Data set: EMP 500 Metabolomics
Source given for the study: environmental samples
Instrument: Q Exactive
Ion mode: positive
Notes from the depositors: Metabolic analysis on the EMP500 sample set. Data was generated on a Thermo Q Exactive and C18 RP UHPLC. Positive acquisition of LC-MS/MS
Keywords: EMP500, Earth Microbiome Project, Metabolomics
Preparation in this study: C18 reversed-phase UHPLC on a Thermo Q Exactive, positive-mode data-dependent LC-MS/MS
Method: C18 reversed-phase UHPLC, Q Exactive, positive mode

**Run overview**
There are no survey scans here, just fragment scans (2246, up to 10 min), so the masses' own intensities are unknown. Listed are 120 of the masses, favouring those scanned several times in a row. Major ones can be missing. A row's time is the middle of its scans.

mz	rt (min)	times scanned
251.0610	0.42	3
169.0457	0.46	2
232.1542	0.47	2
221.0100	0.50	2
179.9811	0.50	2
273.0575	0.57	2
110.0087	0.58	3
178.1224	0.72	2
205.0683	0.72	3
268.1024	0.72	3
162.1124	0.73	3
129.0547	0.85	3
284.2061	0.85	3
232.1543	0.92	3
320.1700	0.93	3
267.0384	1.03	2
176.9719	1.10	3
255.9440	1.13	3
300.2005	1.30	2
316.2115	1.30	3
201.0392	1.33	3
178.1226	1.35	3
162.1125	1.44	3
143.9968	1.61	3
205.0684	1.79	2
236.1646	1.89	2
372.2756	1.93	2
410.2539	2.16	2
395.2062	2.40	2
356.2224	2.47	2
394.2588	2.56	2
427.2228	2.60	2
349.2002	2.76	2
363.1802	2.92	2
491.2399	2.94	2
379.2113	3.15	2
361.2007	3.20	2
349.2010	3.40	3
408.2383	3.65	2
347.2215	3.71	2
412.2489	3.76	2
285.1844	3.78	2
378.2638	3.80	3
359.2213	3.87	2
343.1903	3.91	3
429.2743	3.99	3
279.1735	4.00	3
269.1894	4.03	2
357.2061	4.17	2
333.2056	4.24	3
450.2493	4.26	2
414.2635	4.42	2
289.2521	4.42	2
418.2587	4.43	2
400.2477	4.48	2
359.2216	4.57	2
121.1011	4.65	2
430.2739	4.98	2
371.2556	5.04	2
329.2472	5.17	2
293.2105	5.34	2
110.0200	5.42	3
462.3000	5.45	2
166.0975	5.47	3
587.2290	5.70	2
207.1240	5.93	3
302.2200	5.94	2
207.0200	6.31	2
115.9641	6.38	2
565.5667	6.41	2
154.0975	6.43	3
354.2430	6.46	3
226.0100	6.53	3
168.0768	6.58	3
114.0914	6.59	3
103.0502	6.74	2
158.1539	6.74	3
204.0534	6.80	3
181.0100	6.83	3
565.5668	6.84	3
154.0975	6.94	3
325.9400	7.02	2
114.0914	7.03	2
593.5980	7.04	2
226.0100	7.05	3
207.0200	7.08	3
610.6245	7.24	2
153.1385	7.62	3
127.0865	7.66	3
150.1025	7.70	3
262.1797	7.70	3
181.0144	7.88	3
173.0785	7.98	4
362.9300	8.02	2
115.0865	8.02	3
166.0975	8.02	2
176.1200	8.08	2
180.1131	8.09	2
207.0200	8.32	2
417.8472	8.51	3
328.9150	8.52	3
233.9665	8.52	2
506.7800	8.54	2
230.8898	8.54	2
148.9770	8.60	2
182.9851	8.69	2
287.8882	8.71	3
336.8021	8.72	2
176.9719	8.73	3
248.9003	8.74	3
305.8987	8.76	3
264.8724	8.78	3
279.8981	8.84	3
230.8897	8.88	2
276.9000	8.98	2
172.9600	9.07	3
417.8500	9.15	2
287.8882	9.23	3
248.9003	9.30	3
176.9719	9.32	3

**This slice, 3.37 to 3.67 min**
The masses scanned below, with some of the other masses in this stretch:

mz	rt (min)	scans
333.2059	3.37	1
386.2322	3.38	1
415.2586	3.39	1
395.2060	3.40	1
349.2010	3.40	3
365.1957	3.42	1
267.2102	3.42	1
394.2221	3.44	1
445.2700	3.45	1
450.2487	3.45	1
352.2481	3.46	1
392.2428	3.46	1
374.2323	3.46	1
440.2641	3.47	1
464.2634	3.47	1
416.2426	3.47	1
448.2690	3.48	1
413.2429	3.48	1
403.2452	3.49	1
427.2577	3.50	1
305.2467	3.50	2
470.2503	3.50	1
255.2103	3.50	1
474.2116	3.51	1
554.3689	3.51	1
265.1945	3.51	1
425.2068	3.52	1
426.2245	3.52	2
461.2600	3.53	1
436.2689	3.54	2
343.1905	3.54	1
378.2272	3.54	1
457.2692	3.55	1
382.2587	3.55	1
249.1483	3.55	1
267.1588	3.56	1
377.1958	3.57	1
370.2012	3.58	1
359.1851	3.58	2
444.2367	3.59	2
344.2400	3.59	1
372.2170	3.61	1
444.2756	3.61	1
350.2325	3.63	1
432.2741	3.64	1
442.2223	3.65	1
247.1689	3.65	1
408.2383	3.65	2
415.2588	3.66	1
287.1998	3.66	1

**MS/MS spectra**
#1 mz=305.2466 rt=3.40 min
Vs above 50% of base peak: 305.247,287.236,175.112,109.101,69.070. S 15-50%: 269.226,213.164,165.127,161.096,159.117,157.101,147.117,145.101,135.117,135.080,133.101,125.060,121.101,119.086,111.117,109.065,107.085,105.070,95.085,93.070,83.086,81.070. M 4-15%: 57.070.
Composition C20H33O2+; not identified further. Confidence 1.00.
Fragment ions: 57.070: C4H9+; 69.070: C5H9+; 81.070: C6H9+; 83.086: C6H11+; 93.070: C7H9+; 95.085: C7H11+; 105.070: C8H9+; 107.085: C8H11+; 109.065: C7H9O+; 109.101: C8H13+; 111.117: C8H15+; 119.086: C9H11+; 121.101: C9H13+; 125.060: C7H9O2+; 133.101: C10H13+; 135.080: C9H11O+; 135.117: C10H15+; 147.117: C11H15+; 157.101: C12H13+; 159.117: C12H15+; 161.096: C11H13O+; 165.127: C11H17O+; 175.112: C12H15O+; 269.226: C20H29+ loss of 2 H2O; 287.236: C20H31O+ loss of H2O; 305.247: precursor

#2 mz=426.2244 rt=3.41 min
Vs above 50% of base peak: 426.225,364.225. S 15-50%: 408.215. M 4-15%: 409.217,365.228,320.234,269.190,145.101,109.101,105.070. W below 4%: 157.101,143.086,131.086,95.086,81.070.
Ion formula probably C23H33NNaO5+. Confidence 0.64.
Fragment ions: 105.070: C8H9+; 109.101: C8H13+; 269.190: C19H25O+; 320.234: C21H31NNa+; 364.225: C22H31NNaO2+ loss of CH2O3; 408.215: C23H31NNaO4+ loss of H2O; 426.225: precursor

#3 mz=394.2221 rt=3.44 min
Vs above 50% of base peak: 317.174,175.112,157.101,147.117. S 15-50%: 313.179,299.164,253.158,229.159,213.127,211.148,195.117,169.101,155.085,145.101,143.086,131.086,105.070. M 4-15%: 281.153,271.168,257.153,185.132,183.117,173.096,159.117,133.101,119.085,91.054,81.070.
Likely formula C21H28O6 ([M+NH4]+, ion C21H32NO6+). Confidence 0.99.
Fragment ions: 81.070: C6H9+; 91.054: C7H7+; 105.070: C8H9+; 119.085: C9H11+; 133.101: C10H13+; 143.086: C11H11+; 147.117: C11H15+; 155.085: C12H11+; 157.101: C12H13+; 159.117: C12H15+; 169.101: C13H13+; 173.096: C12H13O+; 175.112: C12H15O+; 183.117: C14H15+; 185.132: C14H17+; 195.117: C15H15+; 211.148: C16H19+; 213.127: C15H17O+; 229.159: C16H21O+; 253.158: C18H21O+; 257.153: C17H21O2+; 271.168: C18H23O2+; 281.153: C19H21O2+; 299.164: C19H23O3+; 313.179: C20H25O3+; 317.174: C19H25O4+ loss of C2H7NO2

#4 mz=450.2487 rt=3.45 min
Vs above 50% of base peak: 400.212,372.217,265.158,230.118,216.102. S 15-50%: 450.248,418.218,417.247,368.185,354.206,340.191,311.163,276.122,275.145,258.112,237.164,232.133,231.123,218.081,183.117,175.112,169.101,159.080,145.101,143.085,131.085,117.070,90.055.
Likely formula C24H35NO7 ([M+H]+, ion C24H36NO7+). Confidence 0.89.
Fragment ions: 90.055: C3H8NO2+; 117.070: C9H9+; 143.085: C11H11+; 159.080: C11H11O+; 169.101: C13H13+; 175.112: C12H15O+; 183.117: C14H15+; 216.102: C13H14NO2+; 218.081: C12H12NO3+; 230.118: C14H16NO2+; 232.133: C14H18NO2+; 237.164: C18H21+; 258.112: C15H16NO3+; 276.122: C15H18NO4+; 340.191: C21H26NO3+; 354.206: C22H28NO3+; 368.185: C22H26NO4+; 372.217: C22H30NO4+ loss of C2H6O3; 400.212: C23H30NO5+; 450.248: precursor

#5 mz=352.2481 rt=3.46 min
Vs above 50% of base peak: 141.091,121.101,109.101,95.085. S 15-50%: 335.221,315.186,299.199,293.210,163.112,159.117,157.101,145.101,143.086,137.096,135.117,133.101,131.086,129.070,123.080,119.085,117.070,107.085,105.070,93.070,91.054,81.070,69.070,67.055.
Likely formula C20H30O4 ([M+NH4]+, ion C20H34NO4+). Confidence 0.99.
Fragment ions: 67.055: C5H7+; 69.070: C5H9+; 81.070: C6H9+; 91.054: C7H7+; 93.070: C7H9+; 95.085: C7H11+; 105.070: C8H9+; 107.085: C8H11+; 109.101: C8H13+; 117.070: C9H9+; 119.085: C9H11+; 121.101: C9H13+; 123.080: C8H11O+; 129.070: C10H9+; 133.101: C10H13+; 135.117: C10H15+; 137.096: C9H13O+; 141.091: C8H13O2+; 143.086: C11H11+; 157.101: C12H13+; 159.117: C12H15+; 163.112: C11H15O+; 293.210: C18H29O3+ loss of C2H5NO; 335.221: C20H31O4+ loss of NH3

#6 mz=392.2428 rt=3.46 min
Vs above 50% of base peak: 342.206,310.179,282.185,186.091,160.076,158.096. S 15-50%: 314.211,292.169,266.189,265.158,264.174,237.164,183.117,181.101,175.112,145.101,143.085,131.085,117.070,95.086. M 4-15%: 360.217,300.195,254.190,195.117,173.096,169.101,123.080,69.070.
Likely formula C22H33NO5 ([M+H]+, ion C22H34NO5+). Confidence 0.79.
Fragment ions: 69.070: C5H9+; 95.086: C7H11+; 117.070: C9H9+; 123.080: C8H11O+; 143.085: C11H11+; 158.096: C11H12N+; 160.076: C10H10NO+; 169.101: C13H13+; 173.096: C12H13O+; 175.112: C12H15O+; 181.101: C14H13+; 183.117: C14H15+; 186.091: C12H12NO+; 195.117: C15H15+; 254.190: C18H24N+; 264.174: C19H22N+; 265.158: C19H21O+; 266.189: C19H24N+; 282.185: C19H24NO+; 292.169: C20H22NO+; 300.195: C19H26NO2+ loss of C3H8O3; 310.179: C20H24NO2+; 314.211: C20H28NO2+ loss of C2H6O3; 342.206: C21H28NO3+; 360.217: C21H30NO4+ loss of CH4O
Structure candidates for C22H33NO5 [M+H]+, most likely first: COC1CC2(O)C3CC4C5(C)CCC(O)C4(C4CC1C(OC(C)=O)C42)C3NC5 14%; CON=C1C=C2C(CCC3(C)C(C(C)=O)CCC23O)C2(C)CC(O)C(O)CC12 7%; something else 79%

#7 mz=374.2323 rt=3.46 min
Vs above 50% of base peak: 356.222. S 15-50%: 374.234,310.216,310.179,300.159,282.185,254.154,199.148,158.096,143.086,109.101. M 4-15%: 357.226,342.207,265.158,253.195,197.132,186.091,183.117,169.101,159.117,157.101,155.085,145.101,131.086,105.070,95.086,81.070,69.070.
Likely formula C22H31NO4 ([M+H]+, ion C22H32NO4+). Confidence 0.88.
Fragment ions: 69.070: C5H9+; 81.070: C6H9+; 95.086: C7H11+; 105.070: C8H9+; 109.101: C8H13+; 143.086: C11H11+; 155.085: C12H11+; 157.101: C12H13+; 158.096: C11H12N+; 159.117: C12H15+; 169.101: C13H13+; 183.117: C14H15+; 186.091: C12H12NO+; 197.132: C15H17+; 199.148: C15H19+; 253.195: C19H25+; 254.154: C17H20NO+; 265.158: C19H21O+; 282.185: C19H24NO+ loss of C3H8O3; 300.159: C18H22NO3+ loss of C4H10O; 310.179: C20H24NO2+; 310.216: C21H28NO+ loss of CH2O2 + H2O; 342.207: C21H28NO3+ loss of CH4O; 356.222: C22H30NO3+ loss of H2O; 374.234: precursor

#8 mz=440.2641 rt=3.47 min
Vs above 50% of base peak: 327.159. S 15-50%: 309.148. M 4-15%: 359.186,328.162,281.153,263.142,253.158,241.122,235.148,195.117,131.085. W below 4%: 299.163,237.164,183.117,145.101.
Ion formula probably C23H38NO7+. Confidence 0.59.
Fragment ions: 195.117: C15H15+; 235.148: C18H19+; 241.122: C16H17O2+; 309.148: C20H21O3+; 327.159: C20H23O4+; 359.186: C21H27O5+

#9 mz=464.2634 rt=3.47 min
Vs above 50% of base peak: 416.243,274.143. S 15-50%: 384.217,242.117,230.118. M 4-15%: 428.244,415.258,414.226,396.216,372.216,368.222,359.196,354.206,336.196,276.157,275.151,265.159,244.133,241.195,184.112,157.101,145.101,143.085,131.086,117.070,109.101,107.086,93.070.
Ion formula probably C25H38NO7+. Confidence 0.88.
Fragment ions: 93.070: C7H9+; 107.086: C8H11+; 109.101: C8H13+; 117.070: C9H9+; 143.085: C11H11+; 157.101: C12H13+; 184.112: C13H14N+; 230.118: C14H16NO2+; 241.195: C18H25+; 242.117: C15H16NO2+; 244.133: C15H18NO2+; 274.143: C16H20NO3+; 336.196: C22H26NO2+; 354.206: C22H28NO3+; 368.222: C23H30NO3+; 372.216: C22H30NO4+ loss of C3H8O3; 384.217: C23H30NO4+; 396.216: C24H30NO4+; 414.226: C24H32NO5+; 416.243: C24H34NO5+ loss of CH4O2; 428.244: C25H34NO5+ loss of 2 H2O

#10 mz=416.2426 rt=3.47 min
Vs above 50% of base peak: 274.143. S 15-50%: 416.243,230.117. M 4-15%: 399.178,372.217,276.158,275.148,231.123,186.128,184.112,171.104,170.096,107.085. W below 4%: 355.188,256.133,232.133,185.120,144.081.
Composition C24H34NO5+; not identified further. Confidence 0.96.
Fragment ions: 107.085: C8H11+; 170.096: C12H12N+; 184.112: C13H14N+; 186.128: C13H16N+; 230.117: C14H16NO2+; 274.143: C16H20NO3+; 276.158: C16H22NO3+; 372.217: C22H30NO4+ loss of C2H4O; 416.243: precursor

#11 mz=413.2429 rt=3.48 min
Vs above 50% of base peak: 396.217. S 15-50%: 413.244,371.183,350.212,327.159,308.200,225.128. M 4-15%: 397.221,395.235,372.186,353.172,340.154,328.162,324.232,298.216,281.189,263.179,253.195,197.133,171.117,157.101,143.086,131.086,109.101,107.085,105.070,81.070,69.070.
Ion formula probably C24H33N2O4+. Confidence 0.73.
Fragment ions: 69.070: C5H9+; 81.070: C6H9+; 105.070: C8H9+; 107.085: C8H11+; 109.101: C8H13+; 143.086: C11H11+; 157.101: C12H13+; 171.117: C13H15+; 197.133: C15H17+; 225.128: C16H17O+; 253.195: C19H25+; 263.179: C20H23+; 281.189: C20H25O+; 298.216: C20H28NO+; 308.200: C21H26NO+; 324.232: C22H30NO+ loss of C2H3NO3; 327.159: C20H23O4+ loss of C4H10N2; 340.154: C20H22NO4+ loss of C4H11N; 350.212: C23H28NO2+ loss of CH5NO2; 395.235: C24H31N2O3+ loss of H2O; 396.217: C24H30NO4+ loss of NH3; 413.244: precursor

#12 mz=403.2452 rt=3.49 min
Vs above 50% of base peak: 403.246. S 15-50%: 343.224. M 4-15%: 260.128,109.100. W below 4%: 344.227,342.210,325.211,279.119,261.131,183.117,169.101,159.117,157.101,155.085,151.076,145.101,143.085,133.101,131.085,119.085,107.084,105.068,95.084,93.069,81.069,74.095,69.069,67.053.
Likely formula C22H36O5 ([M+Na]+, ion C22H36NaO5+). This scan alone may not settle the call. Confidence 0.93.
Fragment ions: 67.053: C5H7+; 69.069: C5H9+; 119.085: C9H11+; 133.101: C10H13+; 143.085: C11H11+; 151.076: C9H11O2+; 155.085: C12H11+; 157.101: C12H13+; 159.117: C12H15+; 169.101: C13H13+; 183.117: C14H15+; 279.119: C13H20NaO5+; 343.224: C20H32NaO3+ loss of C2H4O2; 403.246: precursor
Structure candidates for C22H36O5 [M+Na]+, most likely first: Prostalene, CCCCCC(C)(O)C=CC1C(O)CC(O)C1CC=C=CCCC(=O)OC 15%; Dihomo-PGI2, CCCCCC(O)C=CC1C(O)CC2OC(=CCCCCCC(=O)O)CC21 11%; 20-ethyl Prostaglandin E2, CCCCCCCC(O)C=CC1C(O)CC(=O)C1CC=CCCCC(=O)O 4%; something else 70%

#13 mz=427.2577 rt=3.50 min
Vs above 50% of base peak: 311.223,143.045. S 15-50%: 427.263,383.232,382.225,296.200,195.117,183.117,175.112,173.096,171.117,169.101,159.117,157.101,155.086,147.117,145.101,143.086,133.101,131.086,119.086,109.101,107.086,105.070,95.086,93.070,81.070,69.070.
Ion formula probably C25H35N2O4+. Confidence 0.57.
Fragment ions: 69.070: C5H9+; 81.070: C6H9+; 93.070: C7H9+; 95.086: C7H11+; 105.070: C8H9+; 107.086: C8H11+; 109.101: C8H13+; 119.086: C9H11+; 133.101: C10H13+; 143.045: C5H7N2O3+; 143.086: C11H11+; 147.117: C11H15+; 155.086: C12H11+; 157.101: C12H13+; 159.117: C12H15+; 169.101: C13H13+; 171.117: C13H15+; 173.096: C12H13O+; 175.112: C12H15O+; 183.117: C14H15+; 195.117: C15H15+; 296.200: C20H26NO+; 311.223: C21H29NO+•; 382.225: C23H30N2O3+•; 383.232: C23H31N2O3+ loss of C2H4O; 427.263: precursor

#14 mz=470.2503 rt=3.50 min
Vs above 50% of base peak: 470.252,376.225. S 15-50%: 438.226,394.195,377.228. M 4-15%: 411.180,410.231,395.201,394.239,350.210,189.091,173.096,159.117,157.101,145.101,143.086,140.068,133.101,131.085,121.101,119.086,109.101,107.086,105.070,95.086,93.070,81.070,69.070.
Ion formula probably C25H37NNaO6+. Confidence 0.82.
Fragment ions: 69.070: C5H9+; 81.070: C6H9+; 93.070: C7H9+; 95.086: C7H11+; 105.070: C8H9+; 107.086: C8H11+; 109.101: C8H13+; 119.086: C9H11+; 121.101: C9H13+; 133.101: C10H13+; 140.068: C5H11NNaO2+; 143.086: C11H11+; 157.101: C12H13+; 159.117: C12H15+; 173.096: C12H13O+; 189.091: C12H13O2+; 350.210: C21H29NNaO2+; 376.225: C23H31NNaO2+ loss of C2H6O4; 394.239: C25H32NO3+; 410.231: C23H33NNaO4+ loss of C2H4O2; 411.180: C22H28NaO6+ loss of C3H9N; 438.226: C24H33NNaO5+ loss of CH4O; 470.252: precursor

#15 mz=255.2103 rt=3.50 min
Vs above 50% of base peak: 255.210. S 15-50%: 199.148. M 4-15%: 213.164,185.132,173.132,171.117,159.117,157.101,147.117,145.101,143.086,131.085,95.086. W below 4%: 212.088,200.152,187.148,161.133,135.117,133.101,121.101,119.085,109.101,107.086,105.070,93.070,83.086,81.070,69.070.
Composition C19H27+; not identified further. Confidence 0.99.
Fragment ions: 69.070: C5H9+; 81.070: C6H9+; 83.086: C6H11+; 93.070: C7H9+; 95.086: C7H11+; 105.070: C8H9+; 107.086: C8H11+; 109.101: C8H13+; 119.085: C9H11+; 121.101: C9H13+; 133.101: C10H13+; 135.117: C10H15+; 143.086: C11H11+; 147.117: C11H15+; 157.101: C12H13+ loss of C7H14; 159.117: C12H15+ loss of C7H12; 161.133: C12H17+ loss of C7H10; 171.117: C13H15+ loss of C6H12; 173.132: C13H17+ loss of C6H10; 185.132: C14H17+ loss of C5H10; 187.148: C14H19+ loss of C5H8; 199.148: C15H19+ loss of C4H8; 213.164: C16H21+ loss of C3H6; 255.210: precursor

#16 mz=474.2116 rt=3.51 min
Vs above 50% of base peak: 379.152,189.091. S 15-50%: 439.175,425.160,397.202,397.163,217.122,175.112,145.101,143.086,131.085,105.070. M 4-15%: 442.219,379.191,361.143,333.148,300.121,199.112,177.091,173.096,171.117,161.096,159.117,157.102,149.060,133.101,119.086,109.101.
Ion formula probably C25H32NO8+. Confidence 0.59.
Fragment ions: 105.070: C8H9+; 109.101: C8H13+; 119.086: C9H11+; 133.101: C10H13+; 143.086: C11H11+; 149.060: C9H9O2+; 157.102: C12H13+; 159.117: C12H15+; 161.096: C11H13O+; 171.117: C13H15+; 173.096: C12H13O+; 175.112: C12H15O+; 177.091: C11H13O2+; 189.091: C12H13O2+; 199.112: C14H15O+; 217.122: C14H17O2+; 333.148: C22H21O3+; 361.143: C23H21O4+; 379.152: C23H23O5+; 379.191: C24H27O4+ loss of CH5NO4; 397.163: C23H25O6+ loss of C2H7NO2; 397.202: C24H29O5+ loss of CH3NO3; 425.160: C24H25O7+; 439.175: C25H27O7+ loss of H2O + NH3

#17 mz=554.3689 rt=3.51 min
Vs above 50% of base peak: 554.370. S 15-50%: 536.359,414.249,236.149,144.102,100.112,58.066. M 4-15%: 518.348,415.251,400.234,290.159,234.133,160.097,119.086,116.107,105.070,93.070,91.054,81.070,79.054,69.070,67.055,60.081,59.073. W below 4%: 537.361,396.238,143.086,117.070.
Likely formula C30H51NO8 ([M+H]+, ion C30H52NO8+). Confidence 0.89.
Fragment ions: 58.066: C3H8N+; 60.081: C3H10N+; 67.055: C5H7+; 69.070: C5H9+; 79.054: C6H7+; 81.070: C6H9+; 91.054: C7H7+; 93.070: C7H9+; 100.112: C6H14N+; 105.070: C8H9+; 116.107: C6H14NO+; 117.070: C9H9+; 119.086: C9H11+; 143.086: C11H11+; 144.102: C7H14NO2+; 160.097: C7H14NO3+; 234.133: C10H20NO5+; 236.149: C10H22NO5+; 290.159: C13H24NO6+; 396.238: C21H34NO6+; 400.234: C20H34NO7+; 414.249: C21H36NO7+; 518.348: C30H48NO6+ loss of 2 H2O; 536.359: C30H50NO7+ loss of H2O; 554.370: precursor

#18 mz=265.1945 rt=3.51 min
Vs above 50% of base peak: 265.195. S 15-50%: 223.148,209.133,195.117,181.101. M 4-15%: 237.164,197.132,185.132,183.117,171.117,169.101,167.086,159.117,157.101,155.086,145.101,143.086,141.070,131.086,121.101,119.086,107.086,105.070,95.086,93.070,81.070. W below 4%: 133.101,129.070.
Composition C20H25+; not identified further. Confidence 0.99.
Fragment ions: 81.070: C6H9+; 93.070: C7H9+; 95.086: C7H11+; 105.070: C8H9+; 107.086: C8H11+; 119.086: C9H11+; 121.101: C9H13+; 129.070: C10H9+; 133.101: C10H13+; 141.070: C11H9+; 143.086: C11H11+; 155.086: C12H11+; 157.101: C12H13+; 159.117: C12H15+; 167.086: C13H11+ loss of C7H14; 169.101: C13H13+ loss of C7H12; 171.117: C13H15+ loss of C7H10; 181.101: C14H13+ loss of C6H12; 183.117: C14H15+ loss of C6H10; 185.132: C14H17+ loss of C6H8; 195.117: C15H15+ loss of C5H10; 197.132: C15H17+ loss of C5H8; 209.133: C16H17+ loss of C4H8; 223.148: C17H19+ loss of C3H6; 237.164: C18H21+ loss of C2H4; 265.195: precursor

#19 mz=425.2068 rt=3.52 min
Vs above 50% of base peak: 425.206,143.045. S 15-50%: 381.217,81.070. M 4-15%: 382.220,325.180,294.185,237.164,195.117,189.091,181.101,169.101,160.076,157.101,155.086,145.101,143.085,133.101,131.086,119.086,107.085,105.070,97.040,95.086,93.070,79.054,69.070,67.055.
Ranked ion formulas (unconfirmed): C24H29N2O5+ 0.84. If right, neutral C24H28N2O5, [M+H]+. Under C24H29N2O5+: fragments: 381.217 C23H29N2O3+, 325.180 C21H25O3+, 294.185 C20H24NO+, 237.164 C18H21+, 195.117 C15H15+, 189.091 C12H13O2+, 181.101 C14H13+, 169.101 C13H13+, 160.076 C10H10NO+, 157.101 C12H13+, 155.086 C12H11+, 143.085 C11H11+, 143.045 C5H7N2O3+, 133.101 C10H13+, 119.086 C9H11+, 107.085 C8H11+, 105.070 C8H9+, 97.040 C4H5N2O+, 95.086 C7H11+, 93.070 C7H9+, 81.070 C6H9+, 79.054 C6H7+, 69.070 C5H9+, 67.055 C5H7+. Precursor loses CO2 to 381.217.

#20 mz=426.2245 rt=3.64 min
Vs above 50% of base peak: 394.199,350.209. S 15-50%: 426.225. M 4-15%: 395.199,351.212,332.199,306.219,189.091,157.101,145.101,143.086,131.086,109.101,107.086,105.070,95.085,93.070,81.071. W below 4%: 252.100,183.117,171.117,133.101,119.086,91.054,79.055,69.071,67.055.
Likely formula C23H33NO5 ([M+Na]+, ion C23H33NNaO5+). Confidence 0.94.
Fragment ions: 93.070: C7H9+; 95.085: C7H11+; 105.070: C8H9+; 107.086: C8H11+; 109.101: C8H13+; 143.086: C11H11+; 157.101: C12H13+; 189.091: C12H13O2+; 306.219: C20H29NNa+; 332.199: C21H27NNaO+ loss of C2H6O4; 350.209: C21H29NNaO2+ loss of C2H4O3; 394.199: C22H29NNaO4+ loss of CH4O; 426.225: precursor

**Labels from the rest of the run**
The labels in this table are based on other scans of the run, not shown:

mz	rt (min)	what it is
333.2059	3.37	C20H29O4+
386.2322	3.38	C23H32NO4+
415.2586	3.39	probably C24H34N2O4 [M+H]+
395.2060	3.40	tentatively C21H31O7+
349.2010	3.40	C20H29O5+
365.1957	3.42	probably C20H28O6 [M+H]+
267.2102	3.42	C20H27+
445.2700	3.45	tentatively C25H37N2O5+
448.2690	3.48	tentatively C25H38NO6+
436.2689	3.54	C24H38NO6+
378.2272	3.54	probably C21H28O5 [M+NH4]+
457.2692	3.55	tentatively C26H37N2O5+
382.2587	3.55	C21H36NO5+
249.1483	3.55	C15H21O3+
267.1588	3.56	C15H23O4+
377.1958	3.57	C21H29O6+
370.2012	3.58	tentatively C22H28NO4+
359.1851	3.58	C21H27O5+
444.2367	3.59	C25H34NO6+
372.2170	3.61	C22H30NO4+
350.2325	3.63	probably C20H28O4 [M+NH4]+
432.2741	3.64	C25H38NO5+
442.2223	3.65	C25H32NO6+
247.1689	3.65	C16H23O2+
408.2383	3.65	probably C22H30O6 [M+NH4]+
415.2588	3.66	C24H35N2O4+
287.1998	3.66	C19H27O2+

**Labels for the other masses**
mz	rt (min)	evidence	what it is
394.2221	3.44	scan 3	probably C21H28O6 [M+NH4]+
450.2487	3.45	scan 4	probably C24H35NO7 [M+H]+
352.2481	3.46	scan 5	probably C20H30O4 [M+NH4]+
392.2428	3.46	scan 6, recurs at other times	probably C22H33NO5 [M+H]+ (perhaps background, or a peak's tail)
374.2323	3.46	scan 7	probably C22H31NO4 [M+H]+
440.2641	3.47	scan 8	tentatively C23H38NO7+
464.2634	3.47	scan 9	tentatively C25H38NO7+
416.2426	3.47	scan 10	C24H34NO5+
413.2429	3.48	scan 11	tentatively C24H33N2O4+
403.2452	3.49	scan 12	probably C22H36O5 [M+Na]+
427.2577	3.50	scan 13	tentatively C25H35N2O4+
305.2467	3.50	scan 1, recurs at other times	C20H33O2+ (perhaps background, or a peak's tail)
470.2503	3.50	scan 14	tentatively C25H37NNaO6+
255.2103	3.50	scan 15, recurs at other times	C19H27+ (perhaps background, or a peak's tail)
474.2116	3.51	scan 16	tentatively C25H32NO8+
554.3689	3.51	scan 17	probably C30H51NO8 [M+H]+
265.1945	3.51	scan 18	C20H25+
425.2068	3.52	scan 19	no label
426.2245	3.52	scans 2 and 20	probably C23H33NO5 [M+Na]+
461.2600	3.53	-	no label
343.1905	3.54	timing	probably [M+H-H2O]+ of the molecule that gives 378.2272 (C21H28O5)
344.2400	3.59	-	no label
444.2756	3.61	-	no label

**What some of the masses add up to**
- At 3.54 min, 2 masses probably come from one molecule, C21H28O5: 378.2272 [M+NH4]+ and 343.1905 [M+H-H2O]+.